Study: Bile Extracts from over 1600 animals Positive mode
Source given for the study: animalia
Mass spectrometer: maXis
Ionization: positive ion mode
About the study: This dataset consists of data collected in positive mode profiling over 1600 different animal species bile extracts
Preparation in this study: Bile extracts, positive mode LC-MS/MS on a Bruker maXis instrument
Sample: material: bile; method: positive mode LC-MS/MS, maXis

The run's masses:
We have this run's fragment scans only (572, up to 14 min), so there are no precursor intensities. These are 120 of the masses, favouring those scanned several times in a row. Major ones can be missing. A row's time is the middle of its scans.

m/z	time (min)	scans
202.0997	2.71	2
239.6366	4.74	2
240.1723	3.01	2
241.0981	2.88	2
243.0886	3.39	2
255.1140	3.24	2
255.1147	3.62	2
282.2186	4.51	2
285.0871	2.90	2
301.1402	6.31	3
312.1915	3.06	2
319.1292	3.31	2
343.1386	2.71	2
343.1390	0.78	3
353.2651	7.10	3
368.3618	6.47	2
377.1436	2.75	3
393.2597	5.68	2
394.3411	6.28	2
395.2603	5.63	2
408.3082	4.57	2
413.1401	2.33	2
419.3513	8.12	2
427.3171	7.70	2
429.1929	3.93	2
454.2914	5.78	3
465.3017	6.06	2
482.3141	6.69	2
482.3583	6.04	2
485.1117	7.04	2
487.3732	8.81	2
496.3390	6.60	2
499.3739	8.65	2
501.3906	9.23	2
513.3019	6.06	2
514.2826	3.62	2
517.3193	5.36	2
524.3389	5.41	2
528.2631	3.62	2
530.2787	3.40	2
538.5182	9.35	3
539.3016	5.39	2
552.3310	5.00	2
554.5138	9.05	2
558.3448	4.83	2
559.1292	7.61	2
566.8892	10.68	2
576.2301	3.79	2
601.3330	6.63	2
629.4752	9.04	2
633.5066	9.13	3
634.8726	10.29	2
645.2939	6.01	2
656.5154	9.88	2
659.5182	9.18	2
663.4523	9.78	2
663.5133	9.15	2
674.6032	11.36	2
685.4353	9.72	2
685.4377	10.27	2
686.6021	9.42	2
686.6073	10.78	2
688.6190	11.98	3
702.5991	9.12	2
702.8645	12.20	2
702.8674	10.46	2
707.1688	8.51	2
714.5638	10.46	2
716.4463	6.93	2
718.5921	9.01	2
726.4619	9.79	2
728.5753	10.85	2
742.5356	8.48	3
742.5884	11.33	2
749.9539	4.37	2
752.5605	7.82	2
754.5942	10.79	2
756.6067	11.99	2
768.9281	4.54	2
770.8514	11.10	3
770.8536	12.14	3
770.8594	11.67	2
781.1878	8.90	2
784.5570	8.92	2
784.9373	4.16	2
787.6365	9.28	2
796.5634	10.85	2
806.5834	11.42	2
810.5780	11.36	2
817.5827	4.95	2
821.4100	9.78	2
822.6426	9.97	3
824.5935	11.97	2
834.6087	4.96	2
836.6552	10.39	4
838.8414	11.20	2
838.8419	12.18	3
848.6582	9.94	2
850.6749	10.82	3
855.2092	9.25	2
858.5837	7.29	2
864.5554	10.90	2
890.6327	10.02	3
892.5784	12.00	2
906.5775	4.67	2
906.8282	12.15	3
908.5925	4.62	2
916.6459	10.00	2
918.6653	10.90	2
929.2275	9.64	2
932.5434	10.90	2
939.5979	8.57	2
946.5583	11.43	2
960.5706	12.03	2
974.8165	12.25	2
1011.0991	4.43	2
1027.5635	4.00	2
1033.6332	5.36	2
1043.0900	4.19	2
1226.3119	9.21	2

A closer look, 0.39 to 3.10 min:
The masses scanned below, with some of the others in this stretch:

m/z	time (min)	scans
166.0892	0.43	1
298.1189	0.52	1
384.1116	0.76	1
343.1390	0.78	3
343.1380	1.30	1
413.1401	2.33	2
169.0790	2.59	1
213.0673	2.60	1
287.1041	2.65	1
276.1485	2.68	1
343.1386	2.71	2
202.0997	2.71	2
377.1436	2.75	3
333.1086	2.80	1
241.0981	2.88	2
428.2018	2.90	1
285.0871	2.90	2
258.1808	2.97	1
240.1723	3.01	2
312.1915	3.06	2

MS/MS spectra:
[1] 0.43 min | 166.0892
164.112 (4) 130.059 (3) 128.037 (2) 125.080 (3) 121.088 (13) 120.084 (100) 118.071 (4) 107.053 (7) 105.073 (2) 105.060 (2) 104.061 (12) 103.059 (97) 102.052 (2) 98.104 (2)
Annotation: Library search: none. Ranked ion formulas (unconfirmed): C6H16NO2S+, score 0.79. Top candidate: [M+H]+ of C6H15NO2S. Assuming C6H16NO2S+: fragments: 120.084 C5H14NS+, 107.053 C4H11OS+, 103.059 C5H11S+. Neutral losses: CH2O2 to 120.084.

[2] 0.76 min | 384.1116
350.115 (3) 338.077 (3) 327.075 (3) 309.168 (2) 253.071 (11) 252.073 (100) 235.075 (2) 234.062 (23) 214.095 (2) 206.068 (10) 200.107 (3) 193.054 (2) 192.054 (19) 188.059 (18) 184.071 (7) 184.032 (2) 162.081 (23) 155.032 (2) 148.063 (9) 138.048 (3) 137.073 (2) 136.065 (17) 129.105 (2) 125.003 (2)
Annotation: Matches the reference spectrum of S-N6-succinyladenosine. Formula C14H17N5O8, ion [M+H]+, structure O=C(O)CC(Nc1ncnc2c1ncn2C1OC(CO)C(O)C1O)C(=O)O. (Purine nucleosides).
Peaks:
- 148.063: C6H6N5+
- 188.059: C8H6N5O+
- 192.054: C7H6N5O2+

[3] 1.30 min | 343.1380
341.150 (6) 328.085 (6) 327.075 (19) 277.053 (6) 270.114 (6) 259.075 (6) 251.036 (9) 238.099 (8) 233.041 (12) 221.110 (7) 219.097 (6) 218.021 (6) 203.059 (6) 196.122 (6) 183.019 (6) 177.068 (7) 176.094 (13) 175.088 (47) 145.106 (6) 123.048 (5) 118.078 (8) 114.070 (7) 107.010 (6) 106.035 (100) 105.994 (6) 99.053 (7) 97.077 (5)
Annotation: Best ion formula, uncertain: C17H19N4O4+. This scan alone may not settle the call. Some main peaks are unassigned, so the spectrum may be mixed.

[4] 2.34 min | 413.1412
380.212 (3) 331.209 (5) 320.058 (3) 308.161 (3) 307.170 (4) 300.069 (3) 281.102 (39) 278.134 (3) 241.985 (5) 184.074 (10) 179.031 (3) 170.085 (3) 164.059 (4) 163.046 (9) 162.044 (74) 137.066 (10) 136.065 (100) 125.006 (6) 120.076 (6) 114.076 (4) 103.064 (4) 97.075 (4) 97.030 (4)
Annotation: Likely N6-Threonylcarbamoyladenosine, CC(O)C(NC(=O)Nc1ncnc2c1ncn2C1OC(CO)C(O)C1O)C(=O)O (C15H20N6O8, [M+H]+). Estimated probability 0.72. Likely class: Purine nucleosides.
Peaks:
- 281.102: C10H13N6O4+ (piece *n1cnc2c(NC(=O)NC(C(=O)O)C(C)O)ncnc21)
Ranked candidates for C15H20N6O8 [M+H]+:
- N6-Threonylcarbamoyladenosine, CC(O)C(NC(=O)Nc1ncnc2c1ncn2C1OC(CO)C(O)C1O)C(=O)O 0.72
- not listed 0.28

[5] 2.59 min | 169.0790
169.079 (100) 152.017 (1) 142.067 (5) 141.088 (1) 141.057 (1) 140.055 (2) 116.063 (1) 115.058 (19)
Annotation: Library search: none. Ranked ion formulas (unconfirmed): C8H13N2S+, score 0.37. Fragments with one fitting formula: 142.067 C10H8N+.

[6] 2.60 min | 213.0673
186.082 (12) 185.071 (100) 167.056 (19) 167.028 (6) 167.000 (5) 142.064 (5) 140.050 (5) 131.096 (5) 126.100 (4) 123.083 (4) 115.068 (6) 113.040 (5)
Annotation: Ion C12H9N2O2+, likely [M+H]+ of C12H8N2O2; structure open. This scan alone may not settle the call. Estimated probability 0.83.
Peaks:
- 113.040: C9H5+
- 140.050: C10H6N+ (C2H3NO2 lost)
- 185.071: C11H9N2O+ (CO lost)
Ranked candidates for C12H8N2O2 [M+H]+:
- 9H-pyrido[3,4-b]indole-3-carboxylic acid, O=C(O)c1cc2c(cn1)[nH]c1ccccc12 0.19
- 1,6-Phenazinediol, O=c1cccc2[nH]c3c(O)cccc3nc1-2 0.04
- not listed 0.77

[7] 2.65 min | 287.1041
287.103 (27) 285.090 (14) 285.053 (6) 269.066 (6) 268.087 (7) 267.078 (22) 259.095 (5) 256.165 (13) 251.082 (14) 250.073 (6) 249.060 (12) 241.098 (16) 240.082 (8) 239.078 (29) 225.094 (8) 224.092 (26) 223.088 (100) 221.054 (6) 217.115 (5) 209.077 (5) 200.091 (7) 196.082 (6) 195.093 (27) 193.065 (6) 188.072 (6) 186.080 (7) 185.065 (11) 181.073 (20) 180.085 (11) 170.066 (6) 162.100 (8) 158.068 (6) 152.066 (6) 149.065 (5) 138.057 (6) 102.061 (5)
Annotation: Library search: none. Ranked ion formulas (unconfirmed): C15H15N2O4+, score 0.51. Top candidate: [M+H]+ of C15H14N2O4. Assuming C15H15N2O4+: assigned product ions: 251.082 C15H11N2O2+, 241.098 C14H13N2O2+, 223.088 C14H11N2O+, 195.093 C13H11N2+, 193.065 C14H9O+, 188.072 C11H10NO2+, 138.057 C7H8NO2+.

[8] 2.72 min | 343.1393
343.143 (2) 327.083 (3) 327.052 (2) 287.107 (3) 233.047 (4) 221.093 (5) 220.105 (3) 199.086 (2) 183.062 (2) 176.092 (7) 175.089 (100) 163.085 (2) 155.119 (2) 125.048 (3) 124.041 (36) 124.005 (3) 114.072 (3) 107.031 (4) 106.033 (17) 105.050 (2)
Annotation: [M+H]+ of C17H18N4O4; a weak lead is 2,5-bis(pyridine-3-carbonylamino)pentanoic acid, O=C(NCCCC(NC(=O)c1cccnc1)C(=O)O)c1cccnc1 or something close to it. Estimated probability 0.52.
Peaks:
- 124.041: C6H6NO2+
- 175.089: C10H11N2O+
- 221.093: C11H13N2O3+
- 343.143: precursor
Ranked candidates for C17H18N4O4 [M+H]+:
- 2,5-bis(pyridine-3-carbonylamino)pentanoic acid, O=C(NCCCC(NC(=O)c1cccnc1)C(=O)O)c1cccnc1 0.42
- not listed 0.58

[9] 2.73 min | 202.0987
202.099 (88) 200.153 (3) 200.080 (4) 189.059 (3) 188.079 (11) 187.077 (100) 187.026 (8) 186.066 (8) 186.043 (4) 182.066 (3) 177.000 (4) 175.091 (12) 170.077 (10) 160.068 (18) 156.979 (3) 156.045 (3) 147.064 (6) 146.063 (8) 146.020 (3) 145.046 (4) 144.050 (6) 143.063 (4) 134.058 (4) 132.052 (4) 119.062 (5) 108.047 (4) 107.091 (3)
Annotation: Likely calcium adduct ion: CaC7H18N2O2+. Estimated probability 0.53.

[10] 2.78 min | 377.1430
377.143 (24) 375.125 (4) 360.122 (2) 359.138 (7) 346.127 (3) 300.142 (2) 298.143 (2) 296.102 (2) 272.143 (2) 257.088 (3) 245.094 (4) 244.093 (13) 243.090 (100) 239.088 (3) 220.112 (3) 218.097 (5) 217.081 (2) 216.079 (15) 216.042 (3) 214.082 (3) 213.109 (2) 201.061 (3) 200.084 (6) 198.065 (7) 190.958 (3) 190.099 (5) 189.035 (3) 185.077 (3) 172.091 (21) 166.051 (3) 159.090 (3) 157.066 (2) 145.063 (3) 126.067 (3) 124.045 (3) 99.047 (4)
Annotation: Formula C17H20N4O6, ion [M+H]+. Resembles Riboflavin (Cc1cc2nc3c(=O)[nH]c(=O)nc-3n(CC(O)C(O)C(O)CO)c2cc1C) but not peak for peak; possibly an isomer. Compound class: Organoheterocyclic compounds / Pteridines and derivatives.
Peaks:
- 359.138: C17H19N4O5+ (H2O lost)

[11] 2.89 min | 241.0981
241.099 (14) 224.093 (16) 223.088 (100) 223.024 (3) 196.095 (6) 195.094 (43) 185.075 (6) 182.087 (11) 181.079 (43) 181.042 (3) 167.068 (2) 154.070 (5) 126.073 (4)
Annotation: Tentative: 3-(9H-pyrido(3,4-b)indol-1-yl)propanoic acid (C14H12N2O2, [M+H]+), c1(CCC(=O)O)nccc2c1[nH]c1ccccc12, or a close isomer. Class: Alkaloids and derivatives / Harmala alkaloids.
Peaks:
- 181.079: C12H9N2+ (C2H4O2 lost)
- 195.094: C13H11N2+ (CH2O2 lost)
- 223.088: C14H11N2O+ (H2O lost)
- 241.099: precursor

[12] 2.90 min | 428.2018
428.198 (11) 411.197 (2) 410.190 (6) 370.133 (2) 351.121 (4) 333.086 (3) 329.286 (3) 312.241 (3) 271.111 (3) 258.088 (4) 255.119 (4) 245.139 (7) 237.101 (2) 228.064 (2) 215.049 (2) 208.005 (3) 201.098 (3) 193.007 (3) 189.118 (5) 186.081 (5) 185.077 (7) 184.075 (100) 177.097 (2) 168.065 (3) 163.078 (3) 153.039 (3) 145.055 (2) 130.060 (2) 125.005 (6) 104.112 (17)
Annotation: Tentatively the lipid LPC 9:1;O2 (C17H34NO9P, [M+H]+). Estimated probability 0.59.
Peaks:
- 184.075: C5H15NO4P+
- 245.139: C12H21O5+
- 351.121: C14H24O8P+

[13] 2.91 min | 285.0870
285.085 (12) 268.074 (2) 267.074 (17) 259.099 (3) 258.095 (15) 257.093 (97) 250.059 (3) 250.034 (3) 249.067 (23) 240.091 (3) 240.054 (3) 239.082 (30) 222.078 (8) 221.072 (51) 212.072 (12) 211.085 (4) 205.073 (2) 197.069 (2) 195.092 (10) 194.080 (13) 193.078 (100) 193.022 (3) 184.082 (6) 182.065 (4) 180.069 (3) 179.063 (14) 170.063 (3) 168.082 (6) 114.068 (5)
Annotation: Ion C15H13N2O4+, likely [M+H]+ of C15H12N2O4; structure open. Estimated probability 0.95.
Peaks:
- 168.082: C12H10N+
- 179.063: C12H7N2+
- 193.078: C13H9N2+ (C2H4O4 lost)
- 195.092: C13H11N2+ (C2H2O4 lost)
- 212.072: C13H10NO2+ (C2H3NO2 lost)
- 221.072: C14H9N2O+ (CH2O2 + H2O lost)
- 239.082: C14H11N2O2+ (CH2O2 lost)
- 249.067: C15H9N2O2+ (2 H2O lost)
- 257.093: C14H13N2O3+ (CO lost)
Ranked candidates for C15H12N2O4 [M+H]+:
- 1-(2-carboxyethyl)-3-carboxy-beta-carboline, O=C(O)CCc1nc(C(=O)O)cc2c1[nH]c1ccccc12 0.50
- not listed 0.50

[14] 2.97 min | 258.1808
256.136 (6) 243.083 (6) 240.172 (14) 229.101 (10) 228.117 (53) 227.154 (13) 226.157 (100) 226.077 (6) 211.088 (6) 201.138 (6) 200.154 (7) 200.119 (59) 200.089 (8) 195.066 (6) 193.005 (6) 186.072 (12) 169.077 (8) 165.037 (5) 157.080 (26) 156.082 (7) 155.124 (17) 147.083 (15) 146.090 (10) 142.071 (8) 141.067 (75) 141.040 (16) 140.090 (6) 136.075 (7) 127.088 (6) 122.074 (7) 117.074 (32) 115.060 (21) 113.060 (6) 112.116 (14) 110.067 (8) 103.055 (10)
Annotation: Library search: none. Ranked ion formulas (unconfirmed): C12H24N3O3+, score 0.56. Top candidate: [M+H]+ of C12H23N3O3. Assuming C12H24N3O3+: fragment formulas: 240.172 C12H22N3O2+, 226.157 C11H20N3O2+, 147.083 C10H11O+, 141.067 C6H9N2O2+, 136.075 C8H10NO+, 127.088 C6H11N2O+, 113.060 C6H9O2+, 103.055 C8H7+. Neutral losses: H2O to 240.172, CH4O to 226.157.

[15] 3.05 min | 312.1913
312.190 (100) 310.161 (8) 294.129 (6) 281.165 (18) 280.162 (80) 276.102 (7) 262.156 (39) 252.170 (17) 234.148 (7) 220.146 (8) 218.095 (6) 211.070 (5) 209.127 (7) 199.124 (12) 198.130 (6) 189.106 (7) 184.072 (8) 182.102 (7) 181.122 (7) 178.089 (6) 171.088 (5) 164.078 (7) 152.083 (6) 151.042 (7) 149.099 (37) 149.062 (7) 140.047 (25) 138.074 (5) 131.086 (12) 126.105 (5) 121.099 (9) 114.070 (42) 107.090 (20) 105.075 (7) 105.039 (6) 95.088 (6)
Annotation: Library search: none. No confident formula. Neutral losses: C2H4O2 to 252.170. Fragments with one fitting formula: 131.086 C10H11+.

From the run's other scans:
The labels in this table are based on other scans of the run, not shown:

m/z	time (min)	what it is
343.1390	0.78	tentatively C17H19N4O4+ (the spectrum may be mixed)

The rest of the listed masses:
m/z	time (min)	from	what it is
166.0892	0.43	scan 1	unassigned
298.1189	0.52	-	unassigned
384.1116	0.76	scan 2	putatively S-N6-succinyladenosine, C14H17N5O8 [M+H]+
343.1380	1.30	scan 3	tentatively C17H19N4O4+ (the spectrum may be mixed)
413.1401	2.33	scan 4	likely N6-Threonylcarbamoyladenosine, C15H20N6O8 [M+H]+
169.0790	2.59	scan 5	unassigned
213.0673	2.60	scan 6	probably C12H8N2O2 [M+H]+
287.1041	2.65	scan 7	unassigned
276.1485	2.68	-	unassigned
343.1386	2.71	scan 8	tentatively 2,5-bis(pyridine-3-carbonylamino)pentanoic acid or an isomer, C17H18N4O4 [M+H]+
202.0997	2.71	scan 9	probably a calcium adduct ion
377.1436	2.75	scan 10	tentatively Riboflavin or an isomer, C17H20N4O6 [M+H]+
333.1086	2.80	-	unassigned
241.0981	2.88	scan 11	tentatively 3-(9H-pyrido(3,4-b)indol-1-yl)propanoic acid or an isomer, C14H12N2O2 [M+H]+
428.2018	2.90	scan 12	tentatively LPC 9:1;O2, C17H34NO9P [M+H]+
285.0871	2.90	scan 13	probably C15H12N2O4 [M+H]+
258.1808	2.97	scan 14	unassigned
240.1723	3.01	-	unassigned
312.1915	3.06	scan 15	unassigned